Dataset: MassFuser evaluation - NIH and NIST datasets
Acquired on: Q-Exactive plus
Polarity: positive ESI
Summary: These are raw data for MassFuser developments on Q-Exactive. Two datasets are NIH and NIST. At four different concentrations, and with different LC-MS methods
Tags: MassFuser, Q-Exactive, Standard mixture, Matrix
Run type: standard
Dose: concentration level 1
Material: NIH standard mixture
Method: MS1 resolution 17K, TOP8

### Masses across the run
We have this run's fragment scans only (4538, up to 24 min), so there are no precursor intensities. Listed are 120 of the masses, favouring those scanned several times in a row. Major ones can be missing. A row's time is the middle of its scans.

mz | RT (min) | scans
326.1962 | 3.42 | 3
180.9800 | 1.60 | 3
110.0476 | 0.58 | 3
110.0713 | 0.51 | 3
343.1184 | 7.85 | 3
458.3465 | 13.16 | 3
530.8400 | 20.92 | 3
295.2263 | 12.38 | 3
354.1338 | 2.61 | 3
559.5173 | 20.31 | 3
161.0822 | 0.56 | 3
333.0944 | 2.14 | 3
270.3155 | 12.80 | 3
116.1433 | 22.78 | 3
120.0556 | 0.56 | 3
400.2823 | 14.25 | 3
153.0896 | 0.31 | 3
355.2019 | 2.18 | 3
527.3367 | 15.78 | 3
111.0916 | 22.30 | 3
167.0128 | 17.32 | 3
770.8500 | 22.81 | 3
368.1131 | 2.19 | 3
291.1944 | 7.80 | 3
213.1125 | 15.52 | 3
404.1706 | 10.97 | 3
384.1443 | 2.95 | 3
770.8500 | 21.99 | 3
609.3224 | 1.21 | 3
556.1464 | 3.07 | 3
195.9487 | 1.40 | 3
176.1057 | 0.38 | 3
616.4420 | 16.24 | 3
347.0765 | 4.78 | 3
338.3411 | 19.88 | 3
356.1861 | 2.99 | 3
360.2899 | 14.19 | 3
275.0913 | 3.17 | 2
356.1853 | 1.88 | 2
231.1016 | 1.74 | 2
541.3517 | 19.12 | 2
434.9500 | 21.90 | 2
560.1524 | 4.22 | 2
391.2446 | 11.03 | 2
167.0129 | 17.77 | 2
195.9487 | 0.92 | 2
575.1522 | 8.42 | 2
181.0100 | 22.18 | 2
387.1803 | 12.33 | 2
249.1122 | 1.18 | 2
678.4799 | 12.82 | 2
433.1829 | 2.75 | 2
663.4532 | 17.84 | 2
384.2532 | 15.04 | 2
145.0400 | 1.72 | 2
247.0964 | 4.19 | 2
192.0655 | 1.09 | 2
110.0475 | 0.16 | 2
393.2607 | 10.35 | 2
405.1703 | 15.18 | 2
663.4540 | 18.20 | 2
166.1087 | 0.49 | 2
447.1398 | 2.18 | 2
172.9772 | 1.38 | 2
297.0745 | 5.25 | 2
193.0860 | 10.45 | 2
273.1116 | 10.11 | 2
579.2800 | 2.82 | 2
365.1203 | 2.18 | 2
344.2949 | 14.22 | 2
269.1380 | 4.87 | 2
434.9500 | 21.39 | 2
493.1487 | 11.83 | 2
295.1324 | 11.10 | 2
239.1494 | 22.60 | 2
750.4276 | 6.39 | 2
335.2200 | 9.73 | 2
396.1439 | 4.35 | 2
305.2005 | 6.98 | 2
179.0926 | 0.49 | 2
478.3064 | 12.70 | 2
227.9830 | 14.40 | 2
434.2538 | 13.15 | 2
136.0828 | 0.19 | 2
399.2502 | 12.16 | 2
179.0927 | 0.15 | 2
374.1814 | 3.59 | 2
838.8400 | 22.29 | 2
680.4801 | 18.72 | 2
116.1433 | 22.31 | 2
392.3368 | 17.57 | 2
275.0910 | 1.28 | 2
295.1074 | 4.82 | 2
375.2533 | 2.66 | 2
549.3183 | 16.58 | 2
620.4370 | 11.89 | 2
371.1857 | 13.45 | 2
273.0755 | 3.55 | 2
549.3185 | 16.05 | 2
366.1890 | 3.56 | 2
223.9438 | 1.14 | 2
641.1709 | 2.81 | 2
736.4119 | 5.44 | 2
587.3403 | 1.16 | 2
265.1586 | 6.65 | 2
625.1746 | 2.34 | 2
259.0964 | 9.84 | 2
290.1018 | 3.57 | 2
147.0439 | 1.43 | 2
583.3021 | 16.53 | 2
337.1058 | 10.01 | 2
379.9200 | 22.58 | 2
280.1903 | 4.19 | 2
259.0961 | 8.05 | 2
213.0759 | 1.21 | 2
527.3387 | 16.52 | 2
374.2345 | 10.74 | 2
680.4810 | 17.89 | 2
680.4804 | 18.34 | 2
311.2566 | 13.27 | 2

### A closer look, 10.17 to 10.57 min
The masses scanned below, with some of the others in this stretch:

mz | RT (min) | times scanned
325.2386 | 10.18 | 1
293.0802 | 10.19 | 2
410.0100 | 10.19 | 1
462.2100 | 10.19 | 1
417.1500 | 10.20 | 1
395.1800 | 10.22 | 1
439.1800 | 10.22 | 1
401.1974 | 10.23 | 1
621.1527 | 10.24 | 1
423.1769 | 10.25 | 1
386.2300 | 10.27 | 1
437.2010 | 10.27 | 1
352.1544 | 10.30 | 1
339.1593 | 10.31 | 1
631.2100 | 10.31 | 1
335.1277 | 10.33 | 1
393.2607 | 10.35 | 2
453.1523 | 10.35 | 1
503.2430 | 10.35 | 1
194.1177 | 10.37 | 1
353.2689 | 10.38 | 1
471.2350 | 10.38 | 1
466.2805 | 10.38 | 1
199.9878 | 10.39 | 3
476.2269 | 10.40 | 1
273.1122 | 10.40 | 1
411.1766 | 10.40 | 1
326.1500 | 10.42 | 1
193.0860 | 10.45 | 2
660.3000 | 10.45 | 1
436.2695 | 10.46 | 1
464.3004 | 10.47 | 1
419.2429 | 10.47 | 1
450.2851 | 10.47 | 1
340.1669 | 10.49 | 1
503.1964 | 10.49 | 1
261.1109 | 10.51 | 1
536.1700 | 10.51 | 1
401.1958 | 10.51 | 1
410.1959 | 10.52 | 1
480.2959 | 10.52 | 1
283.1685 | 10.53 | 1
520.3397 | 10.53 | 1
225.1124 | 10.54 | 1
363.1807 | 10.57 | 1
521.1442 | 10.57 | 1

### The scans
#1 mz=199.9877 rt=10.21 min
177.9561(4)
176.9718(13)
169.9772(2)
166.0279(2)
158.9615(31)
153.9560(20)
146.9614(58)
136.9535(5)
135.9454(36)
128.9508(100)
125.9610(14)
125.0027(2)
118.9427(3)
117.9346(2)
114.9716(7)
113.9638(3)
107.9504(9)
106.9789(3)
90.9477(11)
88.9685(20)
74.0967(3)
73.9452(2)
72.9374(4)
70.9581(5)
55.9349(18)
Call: Reads as inorganic or metal-containing ion. Estimated probability 0.80.

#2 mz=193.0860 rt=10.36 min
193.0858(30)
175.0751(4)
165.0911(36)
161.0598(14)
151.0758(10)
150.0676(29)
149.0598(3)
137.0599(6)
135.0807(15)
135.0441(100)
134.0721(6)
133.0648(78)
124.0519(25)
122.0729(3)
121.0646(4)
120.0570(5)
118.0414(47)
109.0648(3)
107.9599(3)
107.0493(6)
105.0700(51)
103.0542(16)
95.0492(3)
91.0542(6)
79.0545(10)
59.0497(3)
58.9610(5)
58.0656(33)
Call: Ion formula C11H13O3+; adduct and structure open. Estimated probability 0.99.
Peak assignments: 79.0545 C6H7+ (C5H6O3 lost) | 91.0542 C7H7+ (C4H6O3 lost) | 103.0542 C8H7+ (C3H6O3 lost) | 105.0700 C8H9+ (C3H4O3 lost) | 107.0493 C7H7O+ (C4H6O2 lost) | 118.0414 C8H6O+• | 121.0646 C8H9O+ (C3H4O2 lost) | 124.0519 C7H8O2+• | 133.0648 C9H9O+ (C2H4O2 lost) | 135.0441 C8H7O2+ (C3H6O lost) | 135.0807 C9H11O+ (C2H2O2 lost) | 137.0599 C8H9O2+ (C3H4O lost) | 150.0676 C9H10O2+• | 151.0758 C9H11O2+ (C2H2O lost) | 161.0598 C10H9O2+ (CH4O lost) | 165.0911 C10H13O2+ (CO lost) | 175.0751 C11H11O2+ (H2O lost) | 193.0858 C11H13O3+ precursor

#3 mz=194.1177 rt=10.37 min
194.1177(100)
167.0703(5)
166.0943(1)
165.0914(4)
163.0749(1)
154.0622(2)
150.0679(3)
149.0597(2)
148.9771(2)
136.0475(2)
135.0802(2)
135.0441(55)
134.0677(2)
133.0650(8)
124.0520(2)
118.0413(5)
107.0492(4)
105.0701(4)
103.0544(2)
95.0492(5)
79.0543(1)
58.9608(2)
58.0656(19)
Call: Tentatively (4-carboxyphenyl)methyl-trimethylazanium, C[N+](C)(C)Cc1ccc(C(=O)O)cc1 (C11H16NO2, [M]+). Estimated probability 0.52.
Peak assignments: 58.0656 C3H8N+ (C8H8O2 lost) | 95.0492 C6H7O+ (C5H9NO lost) | 105.0701 C8H9+ (C3H7NO2 lost) | 107.0492 C7H7O+ (C4H9NO lost) | 133.0650 C9H9O+ (C2H7NO lost) | 135.0441 C8H7O2+ (C3H9N lost) | 165.0914 C10H13O2+ (CH3N lost) | 194.1177 C11H16NO2+ precursor
Candidates for C11H16NO2 [M]+, with the chance of each: (4-carboxyphenyl)methyl-trimethylazanium, C[N+](C)(C)Cc1ccc(C(=O)O)cc1: 0.52 | (3-carboxyphenyl)methyl-trimethylazanium, C[N+](C)(C)Cc1cccc(C(=O)O)c1: 0.06 | other: 0.42

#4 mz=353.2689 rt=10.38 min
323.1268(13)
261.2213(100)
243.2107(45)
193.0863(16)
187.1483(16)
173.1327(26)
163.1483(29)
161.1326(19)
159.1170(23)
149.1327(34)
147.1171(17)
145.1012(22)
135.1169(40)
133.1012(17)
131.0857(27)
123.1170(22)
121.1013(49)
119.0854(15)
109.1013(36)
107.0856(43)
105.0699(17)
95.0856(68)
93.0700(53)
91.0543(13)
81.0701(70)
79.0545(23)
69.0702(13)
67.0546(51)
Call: A weak lead: MG 18:3, C21H36O4, [M+H]+. Estimated probability 0.57.
Peak assignments: 67.0546 C5H7+ | 69.0702 C5H9+ | 79.0545 C6H7+ | 81.0701 C6H9+ | 91.0543 C7H7+ | 93.0700 C7H9+ | 95.0856 C7H11+ | 105.0699 C8H9+ | 107.0856 C8H11+ | 109.1013 C8H13+ | 119.0854 C9H11+ | 121.1013 C9H13+ | 123.1170 C9H15+ | 131.0857 C10H11+ | 133.1012 C10H13+ | 135.1169 C10H15+ | 145.1012 C11H13+ | 147.1171 C11H15+ | 149.1327 C11H17+ | 159.1170 C12H15+ | 161.1326 C12H17+ (C9H20O4 lost) | 163.1483 C12H19+ (C9H18O4 lost) | 173.1327 C13H17+ | 187.1483 C14H19+ | 193.0863 C11H13O3+ | 243.2107 C18H27+ | 261.2213 C18H29O+ (C3H8O3 lost)

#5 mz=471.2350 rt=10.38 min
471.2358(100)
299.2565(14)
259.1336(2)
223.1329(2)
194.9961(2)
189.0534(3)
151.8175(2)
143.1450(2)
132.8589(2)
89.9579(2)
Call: Ion formula C25H36NaO7+; adduct and structure open. Another ion of the same compound would help confirm this.

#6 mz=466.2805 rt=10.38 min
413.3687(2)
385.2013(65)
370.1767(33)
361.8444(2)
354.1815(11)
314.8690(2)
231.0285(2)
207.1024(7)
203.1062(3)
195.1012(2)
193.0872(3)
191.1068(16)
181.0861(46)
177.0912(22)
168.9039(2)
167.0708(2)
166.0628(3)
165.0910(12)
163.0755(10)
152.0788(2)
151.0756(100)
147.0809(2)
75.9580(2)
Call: Tentatively COCC(Cc1ccc(OC)c(OC)c1)C(COC)Cc1cc(OC)c(OC)c(OC)c1 (C25H36O7, [M+NH4]+). Estimated probability 0.66.
Peak assignments: 151.0756 C9H11O2+ | 163.0755 C10H11O2+ | 165.0910 C10H13O2+ | 177.0912 C11H13O2+ | 181.0861 C10H13O3+ | 191.1068 C12H15O2+ | 207.1024 C12H15O3+ | 354.1815 C22H26O4+• | 370.1767 C22H26O5+• | 385.2013 C23H29O5+
Candidates for C25H36O7 [M+NH4]+, with the chance of each: COCC(Cc1ccc(OC)c(OC)c1)C(COC)Cc1cc(OC)c(OC)c(OC)c1: 0.66 | other: 0.34

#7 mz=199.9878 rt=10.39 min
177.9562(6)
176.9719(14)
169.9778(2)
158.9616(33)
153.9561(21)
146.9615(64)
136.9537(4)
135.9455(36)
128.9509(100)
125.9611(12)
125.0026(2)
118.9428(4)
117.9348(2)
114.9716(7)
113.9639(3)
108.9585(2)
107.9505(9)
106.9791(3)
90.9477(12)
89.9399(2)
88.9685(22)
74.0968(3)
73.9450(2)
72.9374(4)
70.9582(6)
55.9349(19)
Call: Reads as inorganic or metal-containing ion. Estimated probability 0.80.

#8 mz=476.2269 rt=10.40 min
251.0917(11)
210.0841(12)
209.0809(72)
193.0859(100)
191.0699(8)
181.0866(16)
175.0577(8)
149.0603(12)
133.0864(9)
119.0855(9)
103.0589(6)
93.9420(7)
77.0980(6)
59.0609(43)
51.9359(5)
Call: Small ions: 133.0864 C6H13O3+, 119.0855 C9H11+, 59.0609 C2H7N2+. Tentative formulas, best first: C24H31N5NaO4+, score 0.15. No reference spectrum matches.

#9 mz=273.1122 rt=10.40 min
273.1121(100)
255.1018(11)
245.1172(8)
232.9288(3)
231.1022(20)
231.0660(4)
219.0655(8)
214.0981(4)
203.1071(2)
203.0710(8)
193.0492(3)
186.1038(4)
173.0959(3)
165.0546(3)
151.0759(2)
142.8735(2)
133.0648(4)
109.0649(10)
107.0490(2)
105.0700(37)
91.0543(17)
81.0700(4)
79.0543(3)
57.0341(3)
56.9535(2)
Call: Ion formula C16H17O4+; adduct and structure open. Estimated probability 0.99.
Peak assignments: 57.0341 C3H5O+ | 79.0543 C6H7+ (C10H10O4 lost) | 81.0700 C6H9+ (C10H8O4 lost) | 91.0543 C7H7+ (C9H10O4 lost) | 105.0700 C8H9+ (C8H8O4 lost) | 107.0490 C7H7O+ (C9H10O3 lost) | 109.0649 C7H9O+ (C9H8O3 lost) | 133.0648 C9H9O+ (C7H8O3 lost) | 151.0759 C9H11O2+ (C7H6O2 lost) | 165.0546 C9H9O3+ (C7H8O lost) | 173.0959 C12H13O+ (C4H4O3 lost) | 193.0492 C10H9O4+ (C6H8 lost) | 203.0710 C12H11O3+ (C4H6O lost) | 203.1071 C13H15O2+ (C3H2O2 lost) | 214.0981 C14H14O2+• | 219.0655 C12H11O4+ (C4H6 lost) | 231.0660 C13H11O4+ (C3H6 lost) | 231.1022 C14H15O3+ (C2H2O lost) | 245.1172 C15H17O3+ (CO lost) | 255.1018 C16H15O3+ (H2O lost) | 273.1121 C16H17O4+ precursor

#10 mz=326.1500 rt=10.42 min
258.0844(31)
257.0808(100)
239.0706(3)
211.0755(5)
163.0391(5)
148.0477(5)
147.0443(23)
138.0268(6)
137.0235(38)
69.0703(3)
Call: Tentative composition C18H20N3O3+. Estimated probability 0.56.
Peak assignments: 137.0235 C7H5O3+ (C11H15N3 lost) | 147.0443 C9H7O2+ (C9H13N3O lost) | 163.0391 C9H7O3+ (C9H13N3 lost) | 211.0755 C14H11O2+ (C4H9N3O lost) | 257.0808 C13H11N3O3+•

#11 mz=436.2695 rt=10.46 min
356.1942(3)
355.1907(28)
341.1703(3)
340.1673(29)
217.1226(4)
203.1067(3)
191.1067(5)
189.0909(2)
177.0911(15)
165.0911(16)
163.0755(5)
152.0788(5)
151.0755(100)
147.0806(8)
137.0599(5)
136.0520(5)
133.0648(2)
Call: 4-[(2R,3R)-3-[(3,4-dimethoxyphenyl)methyl]-4-methoxy-2-(methoxymethyl)butyl]-1,2-dimethoxybenzene, C24H34O6, [M+NH4]+, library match (level 2). SMILES COc1ccc(CC(COC)C(COC)Cc2ccc(OC)c(OC)c2)cc1OC. Class: Lignans, neolignans and related compounds > Dibenzylbutane lignans.
Peak assignments: 133.0648 C9H9O+ | 137.0599 C8H9O2+ (*c1ccc(OC)c(OC)c1) | 147.0806 C10H11O+ | 151.0755 C9H11O2+ (*Cc1ccc(OC)c(OC)c1) | 163.0755 C10H11O2+ | 165.0911 C10H13O2+ | 177.0911 C11H13O2+ | 189.0909 C12H13O2+ | 191.1067 C12H15O2+ | 203.1067 C13H15O2+ | 217.1226 C14H17O2+ | 340.1673 C21H24O4+• | 355.1907 C22H27O4+

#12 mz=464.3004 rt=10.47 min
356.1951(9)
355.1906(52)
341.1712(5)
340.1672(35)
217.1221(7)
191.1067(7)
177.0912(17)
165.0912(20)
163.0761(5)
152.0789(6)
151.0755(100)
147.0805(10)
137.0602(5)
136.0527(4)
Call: Likely formula C26H38O6 ([M+NH4]+, ion C26H42NO6+). Estimated probability 0.99. Likely class: Dibenzylbutane lignans.
Peak assignments: 137.0602 C8H9O2+ | 147.0805 C10H11O+ | 151.0755 C9H11O2+ | 163.0761 C10H11O2+ | 165.0912 C10H13O2+ | 177.0912 C11H13O2+ | 191.1067 C12H15O2+ | 217.1221 C14H17O2+

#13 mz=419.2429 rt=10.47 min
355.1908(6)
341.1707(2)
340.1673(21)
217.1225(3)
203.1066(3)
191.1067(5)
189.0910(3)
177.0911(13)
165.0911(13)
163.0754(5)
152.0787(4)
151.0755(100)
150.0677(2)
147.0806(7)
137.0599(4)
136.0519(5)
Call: C24H34O6, seen as [M+H]+. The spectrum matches 4-[(2R,3R)-3-[(3,4-dimethoxyphenyl)methyl]-4-methoxy-2-(methoxymethyl)butyl]-1,2-dimethoxybenzene, c1(OC)cc(CC(COC)C(COC)Cc2ccc(OC)c(OC)c2)ccc1OC (MSI level 2). Class: Lignans, neolignans and related compounds > Dibenzylbutane lignans.
Peak assignments: 137.0599 C8H9O2+ (*c1ccc(OC)c(OC)c1) | 147.0806 C10H11O+ | 151.0755 C9H11O2+ (*Cc1ccc(OC)c(OC)c1) | 163.0754 C10H11O2+ | 165.0911 C10H13O2+ | 177.0911 C11H13O2+ | 189.0910 C12H13O2+ | 191.1067 C12H15O2+ | 203.1066 C13H15O2+ | 217.1225 C14H17O2+ | 340.1673 C21H24O4+• | 355.1908 C22H27O4+

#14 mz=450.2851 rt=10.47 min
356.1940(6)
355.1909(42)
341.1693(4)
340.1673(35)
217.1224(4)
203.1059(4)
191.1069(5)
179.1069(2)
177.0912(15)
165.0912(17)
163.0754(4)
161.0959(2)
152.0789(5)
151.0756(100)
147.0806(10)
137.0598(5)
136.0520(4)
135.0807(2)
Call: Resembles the [M+NH4]+ spectrum of 4-[(2R,3R)-3-[(3,4-dimethoxyphenyl)methyl]-4-methoxy-2-(methoxymethyl)butyl]-1,2-dimethoxybenzene (COCC(Cc1ccc(OC)c(OC)c1)C(COC)Cc1ccc(OC)c(OC)c1, m/z 436.2694); the precursor differs by +CH2. Likely C25H36O6, observed as [M+NH4]+. Most simply one more CH2 (methylated form or homolog), position undetermined. The link is tentative.
Peak assignments: 135.0807 C9H11O+ | 137.0598 C8H9O2+ | 147.0806 C10H11O+ | 151.0756 C9H11O2+ | 161.0959 C11H13O+ | 163.0754 C10H11O2+ | 165.0912 C10H13O2+ | 177.0912 C11H13O2+ | 179.1069 C11H15O2+ | 191.1069 C12H15O2+ | 203.1059 C13H15O2+ | 217.1224 C14H17O2+ | 355.1909 C22H27O4+

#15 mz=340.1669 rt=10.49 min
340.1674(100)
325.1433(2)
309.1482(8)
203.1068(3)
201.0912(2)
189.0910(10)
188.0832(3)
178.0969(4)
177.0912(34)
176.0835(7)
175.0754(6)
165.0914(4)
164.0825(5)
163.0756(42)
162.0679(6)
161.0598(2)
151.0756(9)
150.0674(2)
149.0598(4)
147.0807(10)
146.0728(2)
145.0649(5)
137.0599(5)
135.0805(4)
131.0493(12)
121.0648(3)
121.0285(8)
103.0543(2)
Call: Small ions: 165.0914 C10H13O2+, 135.0805 C9H11O+, 121.0648 C8H9O+. Tentative formulas, best first: C19H22N3O3+, score 0.12. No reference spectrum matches.

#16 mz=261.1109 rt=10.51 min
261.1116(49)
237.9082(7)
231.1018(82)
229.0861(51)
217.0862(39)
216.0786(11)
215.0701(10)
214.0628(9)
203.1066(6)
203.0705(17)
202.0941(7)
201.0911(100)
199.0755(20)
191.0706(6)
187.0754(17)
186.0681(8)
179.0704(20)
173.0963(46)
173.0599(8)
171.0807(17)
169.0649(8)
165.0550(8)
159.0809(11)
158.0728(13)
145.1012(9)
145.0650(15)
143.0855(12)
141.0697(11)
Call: Ion formula C15H17O4+; adduct and structure open. Estimated probability 1.00.
Peak assignments: 141.0697 C11H9+ (C4H8O4 lost) | 143.0855 C11H11+ (C4H6O4 lost) | 145.0650 C10H9O+ (C5H8O3 lost) | 145.1012 C11H13+ (C4H4O4 lost) | 158.0728 C11H10O+• | 159.0809 C11H11O+ (C4H6O3 lost) | 165.0550 C9H9O3+ (C6H8O lost) | 169.0649 C12H9O+ (C3H8O3 lost) | 171.0807 C12H11O+ (C3H6O3 lost) | 173.0599 C11H9O2+ (C4H8O2 lost) | 173.0963 C12H13O+ (C3H4O3 lost) | 179.0704 C10H11O3+ (C5H6O lost) | 187.0754 C12H11O2+ (C3H6O2 lost) | 191.0706 C11H11O3+ (C4H6O lost) | 199.0755 C13H11O2+ (C2H6O2 lost) | 201.0911 C13H13O2+ (C2H4O2 lost) | 203.0705 C12H11O3+ (C3H6O lost) | 203.1066 C13H15O2+ (C2H2O2 lost) | 215.0701 C13H11O3+ (C2H6O lost) | 216.0786 C13H12O3+• | 217.0862 C13H13O3+ (C2H4O lost) | 229.0861 C14H13O3+ (CH4O lost) | 231.1018 C14H15O3+ (CH2O lost) | 261.1116 C15H17O4+ precursor
Candidates, with the chance of each: Antrocamphin O, C=C(C)C#Cc1c(C)c(OC)c2c(c1OC)OCO2 as [M+H]+: 0.15 | COCOc1cc2c(c(OC)c1C=O)C=CC(C)(C)O2 as [M+H-H2O]+: 0.04 | Benzocamphorin B, C=C(C)C#Cc1c(C)c(OC)c(OC)c2c1OCO2 as [M+H]+: 0.03 | COCOc1cc(OC)c2c(c1C=O)OC(C)(C)C=C2 as [M+H-H2O]+: 0.03 | other: 0.75

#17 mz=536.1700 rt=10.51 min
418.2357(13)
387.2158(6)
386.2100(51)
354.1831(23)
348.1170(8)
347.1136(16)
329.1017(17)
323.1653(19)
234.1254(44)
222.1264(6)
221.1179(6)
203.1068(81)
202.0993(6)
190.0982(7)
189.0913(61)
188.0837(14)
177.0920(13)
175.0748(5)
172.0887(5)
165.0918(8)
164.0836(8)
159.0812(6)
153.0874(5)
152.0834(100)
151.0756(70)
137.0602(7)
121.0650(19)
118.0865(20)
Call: Small ions: 165.0918 C10H13O2+, 137.0602 C8H9O2+, 121.0650 C8H9O+, 118.0865 C5H12NO2+. Tentative formulas, best first: C24H30N3O9S+, score 0.18. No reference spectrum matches.

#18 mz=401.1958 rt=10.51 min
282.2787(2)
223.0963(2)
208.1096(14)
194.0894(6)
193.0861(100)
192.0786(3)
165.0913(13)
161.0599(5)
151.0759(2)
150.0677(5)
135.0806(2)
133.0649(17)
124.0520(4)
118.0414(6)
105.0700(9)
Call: 2-(4-Allyl-2,6-dimethoxyphenoxy)-1-(3,4,5-trimethoxyphenyl)-1-propanol, C23H30O7, [M+H-H2O]+, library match (level 2). SMILES C=CCc1cc(OC)c(OC(C)C(O)c2cc(OC)c(OC)c(OC)c2)c(OC)c1. Belongs to Lignans, neolignans and related compounds.
Peak assignments: 105.0700 C8H9+ | 133.0649 C9H9O+ | 135.0806 C9H11O+ | 151.0759 C9H11O2+ | 161.0599 C10H9O2+ | 165.0913 C10H13O2+ | 193.0861 C11H13O3+ (*Oc1c(OC)cc(CC=C)cc1OC) | 208.1096 C12H16O3+• | 223.0963 C12H15O4+ (C11H14O2 lost)

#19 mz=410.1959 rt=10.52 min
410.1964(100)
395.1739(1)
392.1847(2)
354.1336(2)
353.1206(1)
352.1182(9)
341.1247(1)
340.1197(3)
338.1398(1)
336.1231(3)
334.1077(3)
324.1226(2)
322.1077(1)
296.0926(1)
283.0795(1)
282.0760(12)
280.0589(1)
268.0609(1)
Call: Likely formula C24H27NO5 ([M+H]+, ion C24H28NO5+). Estimated probability 0.98.
Peak assignments: 268.0609 C15H10NO4+ (C9H18O lost) | 282.0760 C16H12NO4+ (C8H16O lost) | 296.0926 C17H14NO4+ (C7H14O lost) | 322.1077 C19H16NO4+ (C5H12O lost) | 324.1226 C19H18NO4+ (C5H10O lost) | 336.1231 C20H18NO4+ (C4H10O lost) | 338.1398 C20H20NO4+ (C4H8O lost) | 340.1197 C19H18NO5+ (C5H10 lost) | 352.1182 C20H18NO5+ (C4H10 lost) | 354.1336 C20H20NO5+ (C4H8 lost) | 392.1847 C24H26NO4+ (H2O lost) | 410.1964 C24H28NO5+ precursor

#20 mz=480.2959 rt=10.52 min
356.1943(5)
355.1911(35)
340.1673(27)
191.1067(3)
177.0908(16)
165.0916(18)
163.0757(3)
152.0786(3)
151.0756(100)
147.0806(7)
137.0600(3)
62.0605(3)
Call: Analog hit: 4-[(2R,3R)-3-[(3,4-dimethoxyphenyl)methyl]-4-methoxy-2-(methoxymethyl)butyl]-1,2-dimethoxybenzene | COCC(Cc1ccc(OC)c(OC)c1)C(COC)Cc1ccc(OC)c(OC)c1 | [M+NH4]+ | delta +44.0262 | +C2H4O. Formula C26H38O7, [M+NH4]+. The formula is firmer than the structure.
Peak assignments: 137.0600 C8H9O2+ | 147.0806 C10H11O+ | 151.0756 C9H11O2+ | 163.0757 C10H11O2+ | 165.0916 C10H13O2+ | 177.0908 C11H13O2+ | 191.1067 C12H15O2+

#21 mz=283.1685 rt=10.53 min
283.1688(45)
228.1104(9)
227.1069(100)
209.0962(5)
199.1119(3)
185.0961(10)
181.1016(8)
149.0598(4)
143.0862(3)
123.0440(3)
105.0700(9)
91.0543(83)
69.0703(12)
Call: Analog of 3-methoxy-5-(2-phenylethyl)-2-prenylphenol (COc1cc(CCc2ccccc2)cc(O)c1CC=C(C)C); mass difference -14.0157, -CH2. Likely C19H22O2, observed as [M+H]+. Reads as one CH2 fewer (demethylated form or lower homolog). The formula is firmer than the structure.
Peak assignments: 91.0543 C7H7+ (C12H16O2 lost) | 105.0700 C8H9+ (C11H14O2 lost) | 123.0440 C7H7O2+ (C12H16 lost) | 149.0598 C9H9O2+ (C10H14 lost) | 181.1016 C14H13+ (C5H10O2 lost) | 199.1119 C14H15O+ (C5H8O lost) | 209.0962 C15H13O+ (C4H10O lost) | 227.1069 C15H15O2+ (C4H8 lost) | 283.1688 C19H23O2+ precursor

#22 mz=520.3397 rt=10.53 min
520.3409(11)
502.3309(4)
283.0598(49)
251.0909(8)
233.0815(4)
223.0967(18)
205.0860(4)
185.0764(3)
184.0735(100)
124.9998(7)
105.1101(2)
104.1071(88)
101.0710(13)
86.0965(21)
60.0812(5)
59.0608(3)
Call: LPC 18:2, C26H50NO7P, [M+H]+; lysophosphatidylcholine by its class-specific fragments. Double-bond position and branching are not determined.
Peak assignments: 60.0812 C3H10N+ | 86.0965 C5H12N+ | 104.1071 C5H14NO+ | 124.9998 C2H6O4P+ | 184.0735 C5H15NO4P+ | 205.0860 C12H13O3+ | 223.0967 C12H15O4+ | 520.3409 C26H51NO7P+ precursor

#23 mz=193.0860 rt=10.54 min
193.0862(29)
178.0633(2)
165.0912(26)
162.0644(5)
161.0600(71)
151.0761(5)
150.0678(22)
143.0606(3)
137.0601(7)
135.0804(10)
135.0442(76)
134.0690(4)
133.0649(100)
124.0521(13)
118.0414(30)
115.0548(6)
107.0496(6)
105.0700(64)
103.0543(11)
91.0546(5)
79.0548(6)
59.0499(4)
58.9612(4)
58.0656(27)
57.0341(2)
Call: Ion formula C11H13O3+; adduct and structure open. Estimated probability 0.99.
Peak assignments: 59.0499 C3H7O+ (C8H6O2 lost) | 79.0548 C6H7+ (C5H6O3 lost) | 91.0546 C7H7+ (C4H6O3 lost) | 103.0543 C8H7+ (C3H6O3 lost) | 105.0700 C8H9+ (C3H4O3 lost) | 107.0496 C7H7O+ (C4H6O2 lost) | 115.0548 C9H7+ (C2H6O3 lost) | 118.0414 C8H6O+• | 124.0521 C7H8O2+• | 133.0649 C9H9O+ (C2H4O2 lost) | 135.0442 C8H7O2+ (C3H6O lost) | 135.0804 C9H11O+ (C2H2O2 lost) | 137.0601 C8H9O2+ (C3H4O lost) | 150.0678 C9H10O2+• | 151.0761 C9H11O2+ (C2H2O lost) | 161.0600 C10H9O2+ (CH4O lost) | 165.0912 C10H13O2+ (CO lost) | 193.0862 C11H13O3+ precursor

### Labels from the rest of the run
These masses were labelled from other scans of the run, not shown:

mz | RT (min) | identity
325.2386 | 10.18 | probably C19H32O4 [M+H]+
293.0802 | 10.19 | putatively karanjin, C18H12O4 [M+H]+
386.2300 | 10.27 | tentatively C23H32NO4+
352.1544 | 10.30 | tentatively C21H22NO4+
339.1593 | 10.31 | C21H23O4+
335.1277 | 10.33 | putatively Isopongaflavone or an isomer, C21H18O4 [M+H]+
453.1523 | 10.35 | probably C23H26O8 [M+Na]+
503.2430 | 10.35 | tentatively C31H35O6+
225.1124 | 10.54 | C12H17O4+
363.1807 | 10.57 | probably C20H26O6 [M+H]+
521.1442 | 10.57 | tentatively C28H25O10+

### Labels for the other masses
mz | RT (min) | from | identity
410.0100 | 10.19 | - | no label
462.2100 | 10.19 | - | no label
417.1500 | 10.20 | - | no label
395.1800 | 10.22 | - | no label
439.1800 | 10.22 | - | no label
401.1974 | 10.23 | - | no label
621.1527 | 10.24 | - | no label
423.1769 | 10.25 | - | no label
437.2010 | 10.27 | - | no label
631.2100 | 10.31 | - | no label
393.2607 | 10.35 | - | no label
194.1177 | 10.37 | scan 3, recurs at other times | tentatively (4-carboxyphenyl)methyl-trimethylazanium, C11H16NO2 [M]+, usually a lab contaminant (perhaps background, or a peak's tail)
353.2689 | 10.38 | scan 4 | tentatively MG 18:3, C21H36O4 [M+H]+
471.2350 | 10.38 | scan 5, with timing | probably [M+Na]+ of the molecule that gives 466.2805 (C25H36O7)
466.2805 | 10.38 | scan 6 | tentatively COCC(Cc1ccc(OC)c(OC)c1)C(COC)Cc1cc(OC)c(OC)c(OC)c1, C25H36O7 [M+NH4]+
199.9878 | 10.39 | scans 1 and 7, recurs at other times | probably an inorganic or metal-containing ion (perhaps background, or a peak's tail)
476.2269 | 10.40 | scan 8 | no label
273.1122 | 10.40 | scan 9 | C16H17O4+
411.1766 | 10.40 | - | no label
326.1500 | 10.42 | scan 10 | tentatively C18H20N3O3+
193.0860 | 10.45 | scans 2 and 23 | C11H13O3+
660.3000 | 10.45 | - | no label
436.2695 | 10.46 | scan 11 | putatively 4-[(2R,3R)-3-[(3,4-dimethoxyphenyl)methyl]-4-methoxy-2-(methoxymethyl)butyl]-1,2-dimethoxybenzene, C24H34O6 [M+NH4]+
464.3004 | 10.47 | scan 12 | probably C26H38O6 [M+NH4]+
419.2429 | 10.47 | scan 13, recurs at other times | putatively 4-[(2R,3R)-3-[(3,4-dimethoxyphenyl)methyl]-4-methoxy-2-(methoxymethyl)butyl]-1,2-dimethoxybenzene, C24H34O6 [M+H]+ (perhaps background, or a peak's tail)
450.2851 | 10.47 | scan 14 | probably C25H36O6 [M+NH4]+
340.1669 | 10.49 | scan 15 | no label
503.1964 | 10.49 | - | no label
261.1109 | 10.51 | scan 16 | C15H17O4+
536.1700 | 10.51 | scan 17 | no label
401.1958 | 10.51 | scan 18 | putatively 2-(4-Allyl-2,6-dimethoxyphenoxy)-1-(3,4,5-trimethoxyphenyl)-1-propanol, C23H30O7 [M+H-H2O]+
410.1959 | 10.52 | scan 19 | probably C24H27NO5 [M+H]+
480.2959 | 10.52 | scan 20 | probably C26H38O7 [M+NH4]+
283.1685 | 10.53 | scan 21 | probably C19H22O2 [M+H]+
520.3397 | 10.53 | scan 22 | LPC 18:2, C26H50NO7P [M+H]+

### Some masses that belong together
- At 10.38 min, 2 masses probably come from one molecule, tentatively COCC(Cc1ccc(OC)c(OC)c1)C(COC)Cc1cc(OC)c(OC)c(OC)c1 (C25H36O7): 466.2805 [M+NH4]+ and 471.2350 [M+Na]+.